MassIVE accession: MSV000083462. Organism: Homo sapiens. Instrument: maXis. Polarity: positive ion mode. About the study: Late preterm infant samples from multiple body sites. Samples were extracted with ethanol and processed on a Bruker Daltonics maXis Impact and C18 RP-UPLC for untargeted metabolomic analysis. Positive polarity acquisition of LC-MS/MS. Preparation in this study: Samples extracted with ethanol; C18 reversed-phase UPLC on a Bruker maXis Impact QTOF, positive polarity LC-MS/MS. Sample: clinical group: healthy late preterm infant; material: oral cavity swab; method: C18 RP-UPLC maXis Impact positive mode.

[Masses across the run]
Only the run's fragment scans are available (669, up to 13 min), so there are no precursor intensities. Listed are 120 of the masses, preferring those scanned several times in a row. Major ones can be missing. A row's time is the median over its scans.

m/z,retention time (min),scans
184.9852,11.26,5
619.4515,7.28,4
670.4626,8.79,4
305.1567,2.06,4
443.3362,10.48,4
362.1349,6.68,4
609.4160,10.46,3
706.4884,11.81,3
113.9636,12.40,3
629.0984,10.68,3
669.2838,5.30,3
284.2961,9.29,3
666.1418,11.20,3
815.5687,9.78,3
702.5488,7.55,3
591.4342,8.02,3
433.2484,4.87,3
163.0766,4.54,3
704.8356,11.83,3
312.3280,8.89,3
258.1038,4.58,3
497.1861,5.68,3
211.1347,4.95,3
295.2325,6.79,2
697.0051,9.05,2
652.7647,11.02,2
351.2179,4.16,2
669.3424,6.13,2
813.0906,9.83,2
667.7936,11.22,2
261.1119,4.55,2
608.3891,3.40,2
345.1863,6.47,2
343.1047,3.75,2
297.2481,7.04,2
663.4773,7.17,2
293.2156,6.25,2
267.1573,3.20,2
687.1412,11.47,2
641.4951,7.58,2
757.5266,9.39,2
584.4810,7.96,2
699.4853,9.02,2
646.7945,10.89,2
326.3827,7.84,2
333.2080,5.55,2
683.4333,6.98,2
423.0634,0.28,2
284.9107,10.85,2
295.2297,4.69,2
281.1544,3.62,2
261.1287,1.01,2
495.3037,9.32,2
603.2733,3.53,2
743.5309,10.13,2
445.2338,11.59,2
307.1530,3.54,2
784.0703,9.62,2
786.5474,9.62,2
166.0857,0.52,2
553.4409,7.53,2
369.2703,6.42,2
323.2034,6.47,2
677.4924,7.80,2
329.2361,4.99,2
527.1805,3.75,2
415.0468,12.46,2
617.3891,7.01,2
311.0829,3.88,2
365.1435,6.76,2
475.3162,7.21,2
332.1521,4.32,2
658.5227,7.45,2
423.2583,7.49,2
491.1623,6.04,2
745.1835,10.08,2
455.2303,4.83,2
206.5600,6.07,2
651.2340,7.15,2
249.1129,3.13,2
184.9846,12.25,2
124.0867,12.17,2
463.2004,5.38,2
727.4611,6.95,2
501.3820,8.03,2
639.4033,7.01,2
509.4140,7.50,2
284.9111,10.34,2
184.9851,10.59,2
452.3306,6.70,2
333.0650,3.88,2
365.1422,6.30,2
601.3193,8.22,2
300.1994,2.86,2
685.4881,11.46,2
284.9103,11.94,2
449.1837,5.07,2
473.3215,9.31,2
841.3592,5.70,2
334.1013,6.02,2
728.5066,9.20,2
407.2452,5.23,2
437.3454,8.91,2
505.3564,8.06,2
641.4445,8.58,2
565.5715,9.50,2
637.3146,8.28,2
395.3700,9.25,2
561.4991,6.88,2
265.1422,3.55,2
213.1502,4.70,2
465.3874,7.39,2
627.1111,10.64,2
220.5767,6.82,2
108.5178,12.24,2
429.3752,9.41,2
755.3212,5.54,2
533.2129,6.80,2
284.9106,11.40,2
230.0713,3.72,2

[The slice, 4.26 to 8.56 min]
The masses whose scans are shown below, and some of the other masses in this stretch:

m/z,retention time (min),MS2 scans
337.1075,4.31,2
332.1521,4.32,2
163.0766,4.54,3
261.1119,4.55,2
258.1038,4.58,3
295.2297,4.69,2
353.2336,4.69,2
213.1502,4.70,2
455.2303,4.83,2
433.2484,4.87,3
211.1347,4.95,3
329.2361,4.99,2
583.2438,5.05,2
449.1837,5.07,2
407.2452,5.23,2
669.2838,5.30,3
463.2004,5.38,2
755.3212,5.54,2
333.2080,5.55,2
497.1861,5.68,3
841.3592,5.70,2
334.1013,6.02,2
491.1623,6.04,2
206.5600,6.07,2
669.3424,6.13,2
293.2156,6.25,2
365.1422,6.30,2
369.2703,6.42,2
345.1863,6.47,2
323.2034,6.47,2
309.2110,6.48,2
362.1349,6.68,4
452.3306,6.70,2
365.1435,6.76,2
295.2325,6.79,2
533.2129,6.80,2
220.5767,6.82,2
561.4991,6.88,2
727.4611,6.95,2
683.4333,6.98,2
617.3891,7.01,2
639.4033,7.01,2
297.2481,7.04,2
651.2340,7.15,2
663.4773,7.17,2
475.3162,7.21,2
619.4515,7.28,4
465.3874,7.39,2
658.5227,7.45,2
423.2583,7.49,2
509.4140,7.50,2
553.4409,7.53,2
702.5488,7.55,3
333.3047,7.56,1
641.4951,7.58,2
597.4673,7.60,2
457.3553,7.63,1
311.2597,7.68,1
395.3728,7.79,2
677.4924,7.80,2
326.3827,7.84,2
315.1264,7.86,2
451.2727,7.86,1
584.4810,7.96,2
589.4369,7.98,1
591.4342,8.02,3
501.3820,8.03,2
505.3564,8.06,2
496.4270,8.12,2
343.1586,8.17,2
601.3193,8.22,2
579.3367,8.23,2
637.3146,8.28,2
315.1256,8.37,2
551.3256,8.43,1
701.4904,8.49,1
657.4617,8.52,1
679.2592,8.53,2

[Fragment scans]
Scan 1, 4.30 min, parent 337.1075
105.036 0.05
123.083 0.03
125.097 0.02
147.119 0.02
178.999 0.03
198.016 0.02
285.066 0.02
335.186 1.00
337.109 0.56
Ion formula probably C18H18NaO5+. This scan alone may not settle the call. Some main peaks are unassigned, so the spectrum may be mixed.

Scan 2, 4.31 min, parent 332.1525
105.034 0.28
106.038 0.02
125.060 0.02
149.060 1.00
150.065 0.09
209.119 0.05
Likely Diethylene glycol dibenzoate, O=C(OCCOCCOC(=O)c1ccccc1)c1ccccc1 (C18H18O5, [M+NH4]+). Class: Benzene and substituted derivatives. This scan alone may not settle the call.
Candidates for C18H18O5 [M+NH4]+, with the chance of each:
  Diethylene glycol dibenzoate, O=C(OCCOCCOC(=O)c1ccccc1)c1ccccc1 (0.80)
  not listed (0.20)

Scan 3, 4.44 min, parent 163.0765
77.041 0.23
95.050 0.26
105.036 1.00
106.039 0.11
Ion formula probably C10H11O2+. This scan alone may not settle the call. Some main peaks are unassigned, so the spectrum may be mixed.

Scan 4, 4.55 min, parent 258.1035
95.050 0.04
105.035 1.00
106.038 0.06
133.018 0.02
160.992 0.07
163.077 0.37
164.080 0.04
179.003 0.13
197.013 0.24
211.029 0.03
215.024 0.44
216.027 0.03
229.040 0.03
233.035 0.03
Likely calcium adduct ion: CaC10H20NO4+.

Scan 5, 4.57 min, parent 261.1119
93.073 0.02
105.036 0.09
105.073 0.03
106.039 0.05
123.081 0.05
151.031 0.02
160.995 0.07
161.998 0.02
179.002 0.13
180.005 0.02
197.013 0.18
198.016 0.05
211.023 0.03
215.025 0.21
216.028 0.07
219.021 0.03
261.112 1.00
Ion formula probably C13H18NaO4+. Another ion of the same compound would help confirm this.

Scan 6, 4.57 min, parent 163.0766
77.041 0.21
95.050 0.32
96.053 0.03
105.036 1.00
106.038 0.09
Ion formula C10H11O2+; adduct and structure open. This scan alone may not settle the call. Some main peaks are unassigned, so the spectrum may be mixed.

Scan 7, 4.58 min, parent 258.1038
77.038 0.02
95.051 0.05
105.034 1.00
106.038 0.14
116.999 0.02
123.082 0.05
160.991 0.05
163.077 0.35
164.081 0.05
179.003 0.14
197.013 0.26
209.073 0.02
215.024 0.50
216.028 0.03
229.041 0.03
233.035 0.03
Likely calcium adduct ion: CaC10H20NO4+.

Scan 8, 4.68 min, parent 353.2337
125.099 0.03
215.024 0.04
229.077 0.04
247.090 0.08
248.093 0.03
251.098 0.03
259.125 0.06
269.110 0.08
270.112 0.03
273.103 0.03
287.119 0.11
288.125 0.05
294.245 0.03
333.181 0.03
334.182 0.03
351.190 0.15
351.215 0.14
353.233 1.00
Ion formula probably C20H33O5+. This scan alone may not settle the call.

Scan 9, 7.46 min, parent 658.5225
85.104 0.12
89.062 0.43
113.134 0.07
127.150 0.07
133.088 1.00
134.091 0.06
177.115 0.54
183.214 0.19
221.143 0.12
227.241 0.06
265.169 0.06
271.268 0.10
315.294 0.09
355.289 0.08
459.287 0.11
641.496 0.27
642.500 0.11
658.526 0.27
Losses from the precursor: NH3 to 641.496. Ion formula probably C37H72NO8+. The call may need more than this one scan.

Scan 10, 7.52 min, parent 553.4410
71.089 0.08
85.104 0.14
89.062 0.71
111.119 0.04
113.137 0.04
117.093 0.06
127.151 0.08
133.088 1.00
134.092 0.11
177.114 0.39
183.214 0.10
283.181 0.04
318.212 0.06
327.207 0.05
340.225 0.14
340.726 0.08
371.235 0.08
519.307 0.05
Ion formula probably C28H61N2O8+. Another ion of the same compound would help confirm this.

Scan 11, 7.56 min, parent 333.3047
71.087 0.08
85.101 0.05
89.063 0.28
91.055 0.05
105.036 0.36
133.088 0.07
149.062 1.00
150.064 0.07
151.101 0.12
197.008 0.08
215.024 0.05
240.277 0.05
Small ions: 85.101 C6H13+, 71.087 C5H11+. No formula scored well. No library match.

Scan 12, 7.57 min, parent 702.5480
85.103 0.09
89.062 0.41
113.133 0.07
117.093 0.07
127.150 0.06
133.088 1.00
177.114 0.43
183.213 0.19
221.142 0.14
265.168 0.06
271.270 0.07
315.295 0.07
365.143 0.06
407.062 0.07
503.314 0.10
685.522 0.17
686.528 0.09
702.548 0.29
Losses from the precursor: NH3 to 685.522. Small ions: 117.093 C6H13O2+, 113.133 C8H17+, 85.103 C6H13+. No formula scored well. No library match.

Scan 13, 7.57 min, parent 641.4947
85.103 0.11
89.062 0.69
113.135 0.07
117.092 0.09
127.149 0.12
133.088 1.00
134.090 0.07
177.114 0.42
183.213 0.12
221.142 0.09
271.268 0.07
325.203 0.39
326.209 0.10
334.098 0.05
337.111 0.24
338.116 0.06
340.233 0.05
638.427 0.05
Small ions: 127.149 C9H19+, 85.103 C6H13+. No formula scored well. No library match.

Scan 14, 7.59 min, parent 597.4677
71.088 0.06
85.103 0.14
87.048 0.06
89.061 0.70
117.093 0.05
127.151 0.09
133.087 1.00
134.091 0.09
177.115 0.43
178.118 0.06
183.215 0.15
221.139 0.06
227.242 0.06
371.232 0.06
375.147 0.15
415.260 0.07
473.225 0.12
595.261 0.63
Small ions: 89.061 C4H9O2+, 85.103 C6H13+. Commonly read as 89.061 (polyethylene glycol unit), though other structures fit. No formula scored well. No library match.

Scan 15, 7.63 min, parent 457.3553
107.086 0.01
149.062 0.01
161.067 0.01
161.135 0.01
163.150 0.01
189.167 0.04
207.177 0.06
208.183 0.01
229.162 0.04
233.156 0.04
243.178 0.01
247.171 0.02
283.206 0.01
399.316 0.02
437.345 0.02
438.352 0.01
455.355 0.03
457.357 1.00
Losses from the precursor: HF to 437.345. Small ions: 163.150 C12H19+. No formula scored well. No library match.

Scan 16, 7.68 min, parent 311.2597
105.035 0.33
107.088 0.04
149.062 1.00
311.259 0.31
Ion formula probably C19H35O3+. Another ion of the same compound would help confirm this. Some main peaks are unassigned, so the spectrum may be mixed.

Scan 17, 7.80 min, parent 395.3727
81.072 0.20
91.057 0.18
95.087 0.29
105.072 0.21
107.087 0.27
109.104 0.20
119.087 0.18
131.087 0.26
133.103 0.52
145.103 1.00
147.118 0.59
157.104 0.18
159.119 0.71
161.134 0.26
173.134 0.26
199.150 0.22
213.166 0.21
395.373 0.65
Small ions: 95.087 C7H11+, 81.072 C6H9+. No formula scored well. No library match.

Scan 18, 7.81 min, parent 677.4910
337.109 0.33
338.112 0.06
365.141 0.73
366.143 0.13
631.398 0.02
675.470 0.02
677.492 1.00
Ranked ion formulas (unconfirmed): C40H70O6P+, score 0.15. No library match.

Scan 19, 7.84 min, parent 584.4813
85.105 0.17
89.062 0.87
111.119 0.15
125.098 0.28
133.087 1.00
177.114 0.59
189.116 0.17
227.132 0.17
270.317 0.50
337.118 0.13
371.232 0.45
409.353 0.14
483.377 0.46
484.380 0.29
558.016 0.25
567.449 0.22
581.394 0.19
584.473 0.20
Ion formula probably C30H66NO9+. This scan alone may not settle the call.

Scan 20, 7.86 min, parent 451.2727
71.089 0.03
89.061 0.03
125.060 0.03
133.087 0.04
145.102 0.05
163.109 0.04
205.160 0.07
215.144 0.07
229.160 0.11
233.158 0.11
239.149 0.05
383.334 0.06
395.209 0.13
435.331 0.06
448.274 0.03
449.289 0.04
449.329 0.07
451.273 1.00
Losses from the precursor: C4H8 to 395.209. Small ions: 89.061 C4H9O2+. Commonly read as 89.061 (polyethylene glycol unit), though other structures fit. No formula scored well. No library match.

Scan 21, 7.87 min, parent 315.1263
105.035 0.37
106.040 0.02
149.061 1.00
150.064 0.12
[M+H]+ of C18H18O5; probably Diethylene glycol dibenzoate, O=C(OCCOCCOC(=O)c1ccccc1)c1ccccc1 or a near isomer.
Candidates for C18H18O5 [M+H]+, with the chance of each:
  Diethylene glycol dibenzoate, O=C(OCCOCCOC(=O)c1ccccc1)c1ccccc1 (0.45)
  not listed (0.55)

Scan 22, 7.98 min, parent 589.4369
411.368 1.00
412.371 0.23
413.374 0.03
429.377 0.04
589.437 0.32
Ion formula probably C30H62NaO9+. Another ion of the same compound would help confirm this.

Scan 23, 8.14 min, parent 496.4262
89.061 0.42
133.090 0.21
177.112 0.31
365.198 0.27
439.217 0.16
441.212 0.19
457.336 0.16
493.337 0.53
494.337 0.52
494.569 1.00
Ion formula probably C26H58NO7+. This scan alone may not settle the call. Some main peaks are unassigned, so the spectrum may be mixed.

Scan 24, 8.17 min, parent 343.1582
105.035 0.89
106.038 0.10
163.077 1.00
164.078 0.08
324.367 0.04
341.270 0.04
Tentatively Di(propylene glycol) dibenzoate, CC(COCC(C)OC(=O)c1ccccc1)OC(=O)c1ccccc1 (C20H22O5, [M+H]+). Class: Benzene and substituted derivatives.
Candidates for C20H22O5 [M+H]+, with the chance of each:
  Di(propylene glycol) dibenzoate, CC(COCC(C)OC(=O)c1ccccc1)OC(=O)c1ccccc1 (0.61)
  2-(2-benzoyloxypropoxy)propyl benzoate, CC(COC(=O)c1ccccc1)OCC(C)OC(=O)c1ccccc1 (0.11)
  3-(3-benzoyloxypropoxy)propyl benzoate, O=C(OCCCOCCCOC(=O)c1ccccc1)c1ccccc1 (0.10)
  2-(1-benzoyloxypropan-2-yloxy)propyl benzoate, CC(COC(=O)c1ccccc1)OC(C)COC(=O)c1ccccc1 (0.09)
  not listed (0.09)

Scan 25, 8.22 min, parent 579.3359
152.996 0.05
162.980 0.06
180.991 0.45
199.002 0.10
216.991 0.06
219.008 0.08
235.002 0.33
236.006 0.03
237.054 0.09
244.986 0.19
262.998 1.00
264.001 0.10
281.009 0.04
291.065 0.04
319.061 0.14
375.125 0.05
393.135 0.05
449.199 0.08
Ion formula probably C28H52O10P+. This scan alone may not settle the call.

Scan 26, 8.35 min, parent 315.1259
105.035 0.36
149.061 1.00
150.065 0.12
[M+H]+ of C18H18O5; probably Diethylene glycol dibenzoate, O=C(OCCOCCOC(=O)c1ccccc1)c1ccccc1 or a near isomer.
Candidates for C18H18O5 [M+H]+, with the chance of each:
  Diethylene glycol dibenzoate, O=C(OCCOCCOC(=O)c1ccccc1)c1ccccc1 (0.45)
  not listed (0.55)

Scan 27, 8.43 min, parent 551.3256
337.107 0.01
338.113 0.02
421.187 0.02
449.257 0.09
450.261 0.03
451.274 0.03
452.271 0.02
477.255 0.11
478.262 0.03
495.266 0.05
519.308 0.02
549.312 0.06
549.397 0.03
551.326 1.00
Losses from the precursor: C4H8 to 495.266. Ion C33H44FN2O4+, likely [M+H]+ of C33H43FN2O4; structure open. This scan alone may not settle the call.
Candidates for C33H43FN2O4 [M+H]+, with the chance of each:
  Cc1nc2c(cc(C3CCC(C)(C)CC3)n2C)c(-c2cc(F)c3c(c2C)CCCO3)c1C(OC(C)(C)C)C(=O)O (0.27)
  not listed (0.73)

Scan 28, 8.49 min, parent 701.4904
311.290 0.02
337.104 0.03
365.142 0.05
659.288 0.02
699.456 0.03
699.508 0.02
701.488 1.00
Ion formula probably C36H70NaO11+. This scan alone may not settle the call.

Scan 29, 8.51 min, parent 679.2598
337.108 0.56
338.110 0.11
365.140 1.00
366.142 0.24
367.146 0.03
Ranked ion formulas (unconfirmed): C33H43O15+, score 0.39; C31H44NaO15+, score 0.09. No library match.

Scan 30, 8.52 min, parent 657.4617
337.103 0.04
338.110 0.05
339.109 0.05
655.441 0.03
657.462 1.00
Ion formula probably C34H66NaO10+. Another ion of the same compound would help confirm this.

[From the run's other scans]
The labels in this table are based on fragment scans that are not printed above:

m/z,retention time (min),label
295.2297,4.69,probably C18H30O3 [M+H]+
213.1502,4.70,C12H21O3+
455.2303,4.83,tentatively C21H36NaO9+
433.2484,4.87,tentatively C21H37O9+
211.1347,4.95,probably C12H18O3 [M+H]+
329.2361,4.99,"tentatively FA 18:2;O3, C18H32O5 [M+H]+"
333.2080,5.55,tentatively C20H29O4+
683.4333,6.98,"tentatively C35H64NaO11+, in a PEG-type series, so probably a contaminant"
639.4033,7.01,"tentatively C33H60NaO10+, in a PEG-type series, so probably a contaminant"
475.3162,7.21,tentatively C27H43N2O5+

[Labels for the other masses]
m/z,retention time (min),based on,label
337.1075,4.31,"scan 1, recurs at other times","tentatively C18H18NaO5+ (the spectrum may be mixed) (perhaps background, or a peak's tail)"
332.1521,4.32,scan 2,"likely Diethylene glycol dibenzoate, C18H18O5 [M+NH4]+, usually a lab contaminant"
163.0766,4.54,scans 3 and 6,tentatively C10H11O2+ (the spectrum may be mixed)
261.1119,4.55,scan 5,tentatively C13H18NaO4+
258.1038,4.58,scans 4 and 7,probably a calcium adduct ion
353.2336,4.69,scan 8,tentatively C20H33O5+
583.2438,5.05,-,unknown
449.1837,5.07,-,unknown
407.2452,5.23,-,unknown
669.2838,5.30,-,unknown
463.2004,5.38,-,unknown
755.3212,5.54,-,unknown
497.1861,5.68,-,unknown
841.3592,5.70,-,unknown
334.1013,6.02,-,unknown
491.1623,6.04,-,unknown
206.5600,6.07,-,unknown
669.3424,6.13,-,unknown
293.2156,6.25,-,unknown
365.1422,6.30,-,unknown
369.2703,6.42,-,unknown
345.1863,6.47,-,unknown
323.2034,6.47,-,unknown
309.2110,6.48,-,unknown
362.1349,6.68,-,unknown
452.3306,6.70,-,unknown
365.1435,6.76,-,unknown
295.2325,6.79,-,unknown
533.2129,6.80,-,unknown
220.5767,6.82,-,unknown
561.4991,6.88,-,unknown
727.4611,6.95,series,"likely a PEG-type polymer or detergent, one of a series with steps of C2H4O"
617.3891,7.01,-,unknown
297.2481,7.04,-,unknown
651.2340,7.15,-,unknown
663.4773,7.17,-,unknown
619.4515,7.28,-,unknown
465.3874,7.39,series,"likely a PEG-type polymer or detergent, one of a series with steps of C2H4O"
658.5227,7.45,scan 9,tentatively C37H72NO8+
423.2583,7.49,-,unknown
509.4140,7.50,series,"likely a PEG-type polymer or detergent, one of a series with steps of C2H4O"
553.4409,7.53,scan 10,tentatively C28H61N2O8+
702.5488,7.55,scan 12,unknown
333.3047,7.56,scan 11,unknown
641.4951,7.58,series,"likely a PEG-type polymer or detergent, one of a series with steps of C2H4O"
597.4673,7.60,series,"likely a PEG-type polymer or detergent, one of a series with steps of C2H4O"
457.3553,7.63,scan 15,unknown
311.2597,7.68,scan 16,tentatively C19H35O3+ (the spectrum may be mixed)
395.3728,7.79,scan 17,unknown
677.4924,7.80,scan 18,unknown
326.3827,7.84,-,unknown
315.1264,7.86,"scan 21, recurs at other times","likely Diethylene glycol dibenzoate or an isomer, C18H18O5 [M+H]+, usually a lab contaminant (perhaps background, or a peak's tail)"
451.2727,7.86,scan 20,unknown
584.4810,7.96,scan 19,tentatively C30H66NO9+
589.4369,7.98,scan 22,tentatively C30H62NaO9+
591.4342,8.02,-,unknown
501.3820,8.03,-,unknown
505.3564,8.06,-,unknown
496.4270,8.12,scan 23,tentatively C26H58NO7+ (the spectrum may be mixed)
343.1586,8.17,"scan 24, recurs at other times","tentatively Di(propylene glycol) dibenzoate, C20H22O5 [M+H]+, usually a lab contaminant (perhaps background, or a peak's tail)"
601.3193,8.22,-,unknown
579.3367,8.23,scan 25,tentatively C28H52O10P+
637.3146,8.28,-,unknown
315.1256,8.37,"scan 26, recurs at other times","likely Diethylene glycol dibenzoate or an isomer, C18H18O5 [M+H]+, usually a lab contaminant (perhaps background, or a peak's tail)"
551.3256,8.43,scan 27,probably C33H43FN2O4 [M+H]+
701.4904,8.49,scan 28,"tentatively C36H70NaO11+, in a PEG-type series, so probably a contaminant"
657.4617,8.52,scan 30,"tentatively C34H66NaO10+, in a PEG-type series, so probably a contaminant"
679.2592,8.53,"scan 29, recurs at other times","unknown (perhaps background, or a peak's tail)"